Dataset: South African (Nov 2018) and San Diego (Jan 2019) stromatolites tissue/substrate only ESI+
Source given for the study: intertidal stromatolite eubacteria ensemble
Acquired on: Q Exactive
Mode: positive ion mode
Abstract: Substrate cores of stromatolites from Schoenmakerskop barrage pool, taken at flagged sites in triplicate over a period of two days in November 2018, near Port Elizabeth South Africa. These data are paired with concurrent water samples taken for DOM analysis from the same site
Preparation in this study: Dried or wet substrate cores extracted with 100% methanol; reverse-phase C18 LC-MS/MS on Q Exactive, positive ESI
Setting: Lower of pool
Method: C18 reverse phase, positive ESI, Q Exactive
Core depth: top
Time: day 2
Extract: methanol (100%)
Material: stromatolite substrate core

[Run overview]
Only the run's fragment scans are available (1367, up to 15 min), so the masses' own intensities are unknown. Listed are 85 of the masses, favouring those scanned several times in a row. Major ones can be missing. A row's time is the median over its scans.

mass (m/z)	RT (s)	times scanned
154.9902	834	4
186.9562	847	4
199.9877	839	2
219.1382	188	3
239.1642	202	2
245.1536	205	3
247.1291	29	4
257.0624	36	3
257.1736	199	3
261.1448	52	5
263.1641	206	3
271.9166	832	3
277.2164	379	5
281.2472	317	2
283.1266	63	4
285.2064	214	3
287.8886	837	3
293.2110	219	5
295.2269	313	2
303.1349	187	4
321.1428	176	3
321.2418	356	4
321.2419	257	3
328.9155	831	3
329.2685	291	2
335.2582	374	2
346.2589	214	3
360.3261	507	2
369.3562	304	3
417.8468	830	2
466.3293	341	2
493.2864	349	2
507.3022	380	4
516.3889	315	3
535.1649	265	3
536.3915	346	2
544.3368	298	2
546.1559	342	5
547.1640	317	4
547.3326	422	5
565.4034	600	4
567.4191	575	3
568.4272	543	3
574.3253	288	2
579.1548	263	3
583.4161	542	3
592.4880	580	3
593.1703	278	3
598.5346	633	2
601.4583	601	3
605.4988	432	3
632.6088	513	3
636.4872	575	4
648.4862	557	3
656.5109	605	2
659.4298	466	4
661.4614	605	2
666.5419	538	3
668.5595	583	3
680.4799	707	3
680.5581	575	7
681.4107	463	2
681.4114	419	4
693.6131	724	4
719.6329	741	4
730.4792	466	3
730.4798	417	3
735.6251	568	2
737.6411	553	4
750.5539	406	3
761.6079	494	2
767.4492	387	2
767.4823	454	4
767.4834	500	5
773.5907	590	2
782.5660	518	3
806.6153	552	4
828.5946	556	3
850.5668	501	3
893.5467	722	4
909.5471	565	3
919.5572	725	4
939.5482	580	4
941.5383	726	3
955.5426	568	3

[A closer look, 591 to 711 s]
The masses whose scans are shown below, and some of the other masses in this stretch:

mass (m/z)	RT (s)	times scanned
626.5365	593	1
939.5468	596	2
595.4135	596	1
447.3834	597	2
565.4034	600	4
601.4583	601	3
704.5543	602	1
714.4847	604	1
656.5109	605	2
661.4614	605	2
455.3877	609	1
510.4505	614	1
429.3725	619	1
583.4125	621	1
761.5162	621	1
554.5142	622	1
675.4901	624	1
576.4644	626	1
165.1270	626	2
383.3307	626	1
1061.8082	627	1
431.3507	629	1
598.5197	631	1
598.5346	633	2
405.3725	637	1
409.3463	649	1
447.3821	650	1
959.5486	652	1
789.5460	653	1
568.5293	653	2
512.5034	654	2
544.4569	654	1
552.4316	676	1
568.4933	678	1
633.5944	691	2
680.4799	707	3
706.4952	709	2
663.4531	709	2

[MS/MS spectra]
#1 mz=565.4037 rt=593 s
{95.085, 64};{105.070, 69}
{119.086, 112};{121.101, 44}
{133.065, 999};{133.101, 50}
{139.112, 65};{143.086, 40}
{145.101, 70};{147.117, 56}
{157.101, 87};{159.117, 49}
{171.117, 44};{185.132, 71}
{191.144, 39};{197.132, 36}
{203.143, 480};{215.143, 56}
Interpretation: Putatively Canthaxanthin (Euglenanone) (C40H52O2, [M+H]+): CC(C=CC1=C(C)C(=O)CCC1(C)C)=CC=CC(C)=CC=CC=C(C)C=CC=C(C)C=CC1=C(C)C(=O)CCC1(C)C. Compound class: Lipids and lipid-like molecules / Prenol lipids.
Peak formulas, by exact mass:
- 95.085 C7H11+
- 105.070 C8H9+
- 119.086 C9H11+
- 121.101 C9H13+
- 133.065 C9H9O+
- 133.101 C10H13+
- 139.112 C9H15O+
- 143.086 C11H11+
- 145.101 C11H13+
- 147.117 C11H15+
- 157.101 C12H13+
- 159.117 C12H15+
- 171.117 C13H15+
- 185.132 C14H17+
- 191.144 C13H19O+
- 197.132 C15H17+
- 203.143 C14H19O+
- 215.143 C15H19O+

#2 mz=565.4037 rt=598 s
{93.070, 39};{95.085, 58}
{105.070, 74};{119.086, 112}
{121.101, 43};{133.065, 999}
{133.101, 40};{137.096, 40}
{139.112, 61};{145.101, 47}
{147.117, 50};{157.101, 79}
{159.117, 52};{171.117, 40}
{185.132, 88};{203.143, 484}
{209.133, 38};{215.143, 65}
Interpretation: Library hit: Canthaxanthin (Euglenanone); C40H52O2; [M+H]+; CC(C=CC=C(C)C=CC1=C(C)C(=O)CCC1(C)C)=CC=CC=C(C)C=CC=C(C)C=CC1=C(C)C(=O)CCC1(C)C. Class: Lipids and lipid-like molecules > Prenol lipids.
Peak formulas, by exact mass:
- 93.070 C7H9+
- 95.085 C7H11+
- 105.070 C8H9+
- 119.086 C9H11+
- 121.101 C9H13+
- 133.065 C9H9O+
- 133.101 C10H13+
- 137.096 C9H13O+
- 139.112 C9H15O+
- 145.101 C11H13+
- 147.117 C11H15+
- 157.101 C12H13+
- 159.117 C12H15+
- 171.117 C13H15+
- 185.132 C14H17+
- 203.143 C14H19O+
- 209.133 C16H17+
- 215.143 C15H19O+

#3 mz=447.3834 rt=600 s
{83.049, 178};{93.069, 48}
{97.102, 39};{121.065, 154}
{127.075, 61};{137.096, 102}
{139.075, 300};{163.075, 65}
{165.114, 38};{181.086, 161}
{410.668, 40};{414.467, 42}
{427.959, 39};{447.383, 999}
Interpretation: Ion formula C29H51O3+; adduct and structure open.
Peak formulas, by exact mass:
- 83.049 C5H7O+
- 93.069 C7H9+
- 97.102 C7H13+
- 121.065 C8H9O+
- 127.075 C7H11O2+
- 137.096 C9H13O+
- 139.075 C8H11O2+
- 163.075 C10H11O2+
- 181.086 C10H13O3+
- 447.383 C29H51O3+ precursor

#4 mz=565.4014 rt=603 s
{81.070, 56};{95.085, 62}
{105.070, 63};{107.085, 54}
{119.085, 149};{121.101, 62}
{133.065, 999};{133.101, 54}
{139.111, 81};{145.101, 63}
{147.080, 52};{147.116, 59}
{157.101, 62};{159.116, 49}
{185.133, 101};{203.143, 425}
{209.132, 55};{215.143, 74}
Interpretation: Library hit: Canthaxanthin (Euglenanone); C40H52O2; [M+H]+; CC(C=CC=C(C)C=CC1=C(C)C(=O)CCC1(C)C)=CC=CC=C(C)C=CC=C(C)C=CC1=C(C)C(=O)CCC1(C)C. (Prenol lipids).
Peak formulas, by exact mass:
- 81.070 C6H9+
- 95.085 C7H11+
- 105.070 C8H9+
- 107.085 C8H11+
- 119.085 C9H11+
- 121.101 C9H13+
- 133.065 C9H9O+
- 133.101 C10H13+
- 139.111 C9H15O+ (*C1=C(C)C(=O)CCC1(C)C)
- 145.101 C11H13+
- 147.080 C10H11O+
- 147.116 C11H15+
- 157.101 C12H13+
- 159.116 C12H15+
- 185.133 C14H17+
- 203.143 C14H19O+ (*C=C(C)C=CC1=C(C)C(=O)CCC1(C)C)
- 209.132 C16H17+
- 215.143 C15H19O+

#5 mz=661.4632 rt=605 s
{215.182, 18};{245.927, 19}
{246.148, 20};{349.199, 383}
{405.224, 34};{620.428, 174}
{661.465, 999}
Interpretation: C37H66NaO8+; most likely C37H66O8 as [M+Na]+. No structure assigned. This ion alone may not settle the call.
Peak formulas, by exact mass:
- 349.199 C18H30NaO5+
- 405.224 C21H34NaO6+
- 620.428 C34H61NaO8+•
- 661.465 C37H66NaO8+ precursor

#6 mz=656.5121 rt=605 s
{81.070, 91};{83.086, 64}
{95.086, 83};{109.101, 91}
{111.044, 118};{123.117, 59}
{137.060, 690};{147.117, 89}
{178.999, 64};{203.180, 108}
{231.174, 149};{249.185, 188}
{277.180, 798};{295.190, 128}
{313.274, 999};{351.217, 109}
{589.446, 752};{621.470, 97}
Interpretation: C37H70NO8+; most likely C37H66O8 as [M+NH4]+. No structure assigned.
Peak formulas, by exact mass:
- 81.070 C6H9+
- 83.086 C6H11+
- 95.086 C7H11+
- 109.101 C8H13+
- 111.044 C6H7O2+
- 123.117 C9H15+
- 137.060 C8H9O2+
- 147.117 C11H15+
- 231.174 C16H23O+
- 249.185 C16H25O2+
- 277.180 C17H25O3+
- 295.190 C17H27O4+
- 313.274 C19H37O3+
- 351.217 C20H31O5+
- 589.446 C36H61O6+
- 621.470 C37H65O7+ loss of H2O + NH3

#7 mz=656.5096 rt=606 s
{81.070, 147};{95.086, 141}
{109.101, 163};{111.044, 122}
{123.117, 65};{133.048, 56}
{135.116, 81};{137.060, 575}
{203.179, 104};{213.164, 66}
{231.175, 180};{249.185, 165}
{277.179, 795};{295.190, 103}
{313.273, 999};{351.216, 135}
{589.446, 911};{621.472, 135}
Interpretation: C37H70NO8+; most likely C37H66O8 as [M+NH4]+. No structure assigned.
Peak formulas, by exact mass:
- 81.070 C6H9+
- 95.086 C7H11+
- 109.101 C8H13+
- 111.044 C6H7O2+
- 123.117 C9H15+
- 135.116 C10H15+
- 137.060 C8H9O2+
- 203.179 C15H23+
- 213.164 C16H21+
- 231.175 C16H23O+
- 249.185 C16H25O2+
- 277.179 C17H25O3+
- 295.190 C17H27O4+
- 313.273 C19H37O3+
- 351.216 C20H31O5+
- 589.446 C36H61O6+
- 621.472 C37H65O7+ loss of H2O + NH3

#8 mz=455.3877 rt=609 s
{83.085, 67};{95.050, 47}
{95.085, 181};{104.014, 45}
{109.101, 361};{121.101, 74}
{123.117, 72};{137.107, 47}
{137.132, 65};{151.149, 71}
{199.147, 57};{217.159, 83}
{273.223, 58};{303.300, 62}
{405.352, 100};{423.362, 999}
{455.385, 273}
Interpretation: C31H51O2+; most likely C31H50O2 as [M+H]+. No structure assigned.
Candidates for C31H50O2 [M+H]+, with the chance of each:
- COC1CCC2(C)C3=CC(=O)C4(C)C5CCC(C(C)C)C5(C)CCC4(C)C3CCC2C1(C)C: 0.10
- COC1CCC2(C)C3CCC4C(=CCC5C(C)(C)C(=O)CCC45C)CC3(C)CCC2C1(C)C: 0.10
- none of these: 0.80
Peak formulas, by exact mass:
- 83.085 C6H11+
- 95.050 C6H7O+
- 95.085 C7H11+
- 109.101 C8H13+
- 121.101 C9H13+
- 123.117 C9H15+
- 137.132 C10H17+
- 151.149 C11H19+
- 199.147 C15H19+
- 217.159 C15H21O+
- 405.352 C30H45+
- 423.362 C30H47O+ loss of CH4O
- 455.385 C31H51O2+ precursor

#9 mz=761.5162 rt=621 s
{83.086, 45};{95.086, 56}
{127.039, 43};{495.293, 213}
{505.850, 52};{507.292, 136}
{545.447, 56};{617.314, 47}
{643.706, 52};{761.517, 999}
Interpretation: Low-mass fragments fit 127.039 C6H7O3+, 95.086 C7H11+, 83.086 C6H11+. No confident formula. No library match.

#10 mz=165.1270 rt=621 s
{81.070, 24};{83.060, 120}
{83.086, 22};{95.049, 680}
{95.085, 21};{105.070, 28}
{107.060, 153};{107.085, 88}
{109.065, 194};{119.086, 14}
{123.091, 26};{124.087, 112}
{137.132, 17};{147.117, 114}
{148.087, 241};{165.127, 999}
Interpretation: Ion formula C11H17O+; adduct and structure open.
Peak formulas, by exact mass:
- 95.049 C6H7O+ loss of C5H10
- 105.070 C8H9+ loss of C3H8O
- 107.085 C8H11+ loss of C3H6O
- 109.065 C7H9O+ loss of C4H8
- 147.117 C11H15+ loss of H2O
- 165.127 C11H17O+ precursor

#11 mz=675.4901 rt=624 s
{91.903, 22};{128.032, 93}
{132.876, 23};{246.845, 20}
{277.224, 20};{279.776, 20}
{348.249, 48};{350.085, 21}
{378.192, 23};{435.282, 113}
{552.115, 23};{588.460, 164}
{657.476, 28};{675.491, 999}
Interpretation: C37H68N2NaO7+; most likely C37H68N2O7 as [M+Na]+. No structure assigned. Class: Carboxylic acids and derivatives.
Candidates for C37H68N2O7 [M+Na]+, with the chance of each:
- CC(C)CCCCCCCC=CCCC(=O)OC(CCCCCCCCCCCC(C)C)CC(=O)NCC(=O)NC(CO)C(=O)O: 0.48
- CCCCCC=CCCCCCCCC(=O)OC(CCCCCCCC)CCCCCCCC(=O)NCC(=O)NC(CO)C(=O)O: 0.12
- none of these: 0.40
Peak formulas, by exact mass:
- 128.032 C3H7NNaO3+
- 277.224 C15H30N2NaO+
- 435.282 C22H40N2NaO5+
- 675.491 C37H68N2NaO7+ precursor

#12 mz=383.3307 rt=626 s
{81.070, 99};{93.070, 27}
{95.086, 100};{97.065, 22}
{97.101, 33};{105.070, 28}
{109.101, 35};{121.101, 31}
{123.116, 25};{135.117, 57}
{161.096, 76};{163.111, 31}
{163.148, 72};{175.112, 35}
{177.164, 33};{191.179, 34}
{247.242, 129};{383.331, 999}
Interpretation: C27H42O, [M+H]+: Cholest-4,6-Dien-3-One or an isomer (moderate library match). CC(C)CCCC(C)C1CCC2C3C=CC4=CC(=O)CCC4(C)C3CCC12C The isomer CC(C)CCCC(C)C1CCC2C3=CC=C4CC(=O)CCC4(C)C3CCC21C fits about as well. Class: Lipids and lipid-like molecules / Steroids and steroid derivatives.
Peak formulas, by exact mass:
- 81.070 C6H9+
- 95.086 C7H11+
- 97.065 C6H9O+
- 109.101 C8H13+
- 121.101 C9H13+
- 123.116 C9H15+
- 135.117 C10H15+
- 161.096 C11H13O+
- 163.148 C12H19+
- 175.112 C12H15O+
- 177.164 C13H21+
- 191.179 C14H23+ loss of C13H20O
- 247.242 C18H31+ loss of C9H12O
- 383.331 C27H43O+ precursor

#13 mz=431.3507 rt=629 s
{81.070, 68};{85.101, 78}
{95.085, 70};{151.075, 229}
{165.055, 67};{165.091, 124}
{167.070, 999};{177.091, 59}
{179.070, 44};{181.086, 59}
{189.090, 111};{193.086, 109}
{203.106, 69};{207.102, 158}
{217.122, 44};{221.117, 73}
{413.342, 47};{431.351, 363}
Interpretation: Ion formula C28H47O3+; adduct and structure open. Class: Prenol lipids.
Peak formulas, by exact mass:
- 81.070 C6H9+
- 85.101 C6H13+
- 95.085 C7H11+
- 151.075 C9H11O2+
- 165.055 C9H9O3+
- 165.091 C10H13O2+
- 167.070 C9H11O3+
- 177.091 C11H13O2+
- 179.070 C10H11O3+
- 181.086 C10H13O3+
- 189.090 C12H13O2+
- 193.086 C11H13O3+
- 203.106 C13H15O2+
- 207.102 C12H15O3+
- 217.122 C14H17O2+
- 221.117 C13H17O3+
- 413.342 C28H45O2+ loss of H2O
- 431.351 C28H47O3+ precursor

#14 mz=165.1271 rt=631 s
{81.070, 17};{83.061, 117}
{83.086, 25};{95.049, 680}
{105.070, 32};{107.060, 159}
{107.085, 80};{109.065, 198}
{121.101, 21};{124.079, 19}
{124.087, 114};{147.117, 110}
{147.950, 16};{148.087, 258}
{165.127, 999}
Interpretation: Ion formula C11H17O+; adduct and structure open.
Peak formulas, by exact mass:
- 95.049 C6H7O+ loss of C5H10
- 105.070 C8H9+ loss of C3H8O
- 107.085 C8H11+ loss of C3H6O
- 109.065 C7H9O+ loss of C4H8
- 147.117 C11H15+ loss of H2O
- 165.127 C11H17O+ precursor

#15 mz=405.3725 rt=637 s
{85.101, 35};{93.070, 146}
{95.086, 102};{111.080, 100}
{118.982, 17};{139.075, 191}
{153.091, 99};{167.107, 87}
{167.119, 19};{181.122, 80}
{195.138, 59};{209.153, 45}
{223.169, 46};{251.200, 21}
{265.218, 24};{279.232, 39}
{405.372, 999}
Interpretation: Formula only (level 4): ion C27H49O2+; adduct uncertain.
Peak formulas, by exact mass:
- 85.101 C6H13+
- 93.070 C7H9+
- 95.086 C7H11+
- 111.080 C7H11O+
- 139.075 C8H11O2+
- 153.091 C9H13O2+
- 167.107 C10H15O2+
- 181.122 C11H17O2+
- 195.138 C12H19O2+
- 209.153 C13H21O2+ loss of C14H28
- 223.169 C14H23O2+ loss of C13H26
- 251.200 C16H27O2+ loss of C11H22
- 279.232 C18H31O2+ loss of C9H18
- 405.372 C27H49O2+ precursor

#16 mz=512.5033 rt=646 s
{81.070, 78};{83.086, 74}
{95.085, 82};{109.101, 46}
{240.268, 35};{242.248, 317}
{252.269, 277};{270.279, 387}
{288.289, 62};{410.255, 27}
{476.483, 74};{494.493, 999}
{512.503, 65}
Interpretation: C32H66NO3+; most likely C32H65NO3 as [M+H]+. No structure assigned. Class: Sphingolipids.
Peak formulas, by exact mass:
- 81.070 C6H9+
- 83.086 C6H11+
- 95.085 C7H11+
- 109.101 C8H13+
- 242.248 C15H32NO+
- 252.269 C17H34N+
- 270.279 C17H36NO+
- 288.289 C17H38NO2+
- 476.483 C32H62NO+ loss of 2 H2O
- 494.493 C32H64NO2+ loss of H2O
- 512.503 C32H66NO3+ precursor

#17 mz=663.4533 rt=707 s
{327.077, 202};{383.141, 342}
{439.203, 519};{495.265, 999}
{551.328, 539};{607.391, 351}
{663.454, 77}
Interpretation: C42H63O4P, seen as [M+H]+. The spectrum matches Tris(2,4-di-tert-butylphenyl)phosphate, CC(C)(C)c1ccc(OP(=O)(Oc2ccc(C(C)(C)C)cc2C(C)(C)C)Oc2ccc(C(C)(C)C)cc2C(C)(C)C)c(C(C)(C)C)c1 (MSI level 2). Compound class: Organic acids and derivatives / Organic phosphoric acids and derivatives.
Peak formulas, by exact mass:
- 383.141 C22H24O4P+
- 439.203 C26H32O4P+
- 495.265 C30H40O4P+ loss of C12H24
- 551.328 C34H48O4P+ loss of C8H16
- 607.391 C38H56O4P+ loss of C4H8
- 663.454 C42H64O4P+ precursor

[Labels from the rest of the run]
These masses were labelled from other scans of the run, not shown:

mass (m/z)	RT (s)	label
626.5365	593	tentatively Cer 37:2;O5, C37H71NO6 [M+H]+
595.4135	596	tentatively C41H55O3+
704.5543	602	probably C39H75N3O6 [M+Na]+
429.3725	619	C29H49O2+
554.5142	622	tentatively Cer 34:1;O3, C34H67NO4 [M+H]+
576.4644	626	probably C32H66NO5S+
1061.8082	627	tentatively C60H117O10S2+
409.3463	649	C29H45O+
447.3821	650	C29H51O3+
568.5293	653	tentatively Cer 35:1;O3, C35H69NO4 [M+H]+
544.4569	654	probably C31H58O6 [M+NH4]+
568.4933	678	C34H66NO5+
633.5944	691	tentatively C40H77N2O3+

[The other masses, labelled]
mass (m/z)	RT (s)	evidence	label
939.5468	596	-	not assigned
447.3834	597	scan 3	C29H51O3+
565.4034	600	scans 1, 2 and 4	putatively Canthaxanthin (Euglenanone), C40H52O2 [M+H]+
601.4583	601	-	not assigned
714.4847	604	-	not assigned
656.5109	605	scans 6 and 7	probably C37H66O8 [M+NH4]+
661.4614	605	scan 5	probably C37H66O8 [M+Na]+
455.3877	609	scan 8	probably C31H50O2 [M+H]+
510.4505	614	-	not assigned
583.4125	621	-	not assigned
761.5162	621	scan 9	not assigned
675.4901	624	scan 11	probably C37H68N2O7 [M+Na]+
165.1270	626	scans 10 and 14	C11H17O+
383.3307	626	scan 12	tentatively Cholest-4,6-Dien-3-One or an isomer, C27H42O [M+H]+
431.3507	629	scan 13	C28H47O3+
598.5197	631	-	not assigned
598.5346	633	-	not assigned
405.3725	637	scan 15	C27H49O2+
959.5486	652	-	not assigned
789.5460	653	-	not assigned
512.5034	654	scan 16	probably C32H65NO3 [M+H]+
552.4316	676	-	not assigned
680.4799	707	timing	probably [M+NH4]+ of the molecule that gives 663.4531 (putatively Tris(2,4-di-tert-butylphenyl)phosphate), usually a lab contaminant
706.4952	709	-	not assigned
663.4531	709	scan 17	putatively Tris(2,4-di-tert-butylphenyl)phosphate, C42H63O4P [M+H]+, usually a lab contaminant

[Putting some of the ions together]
- At 709 s, 2 masses probably come from one molecule, putatively Tris(2,4-di-tert-butylphenyl)phosphate (C42H63O4P), usually a lab contaminant: 663.4531 [M+H]+ and 680.4799 [M+NH4]+.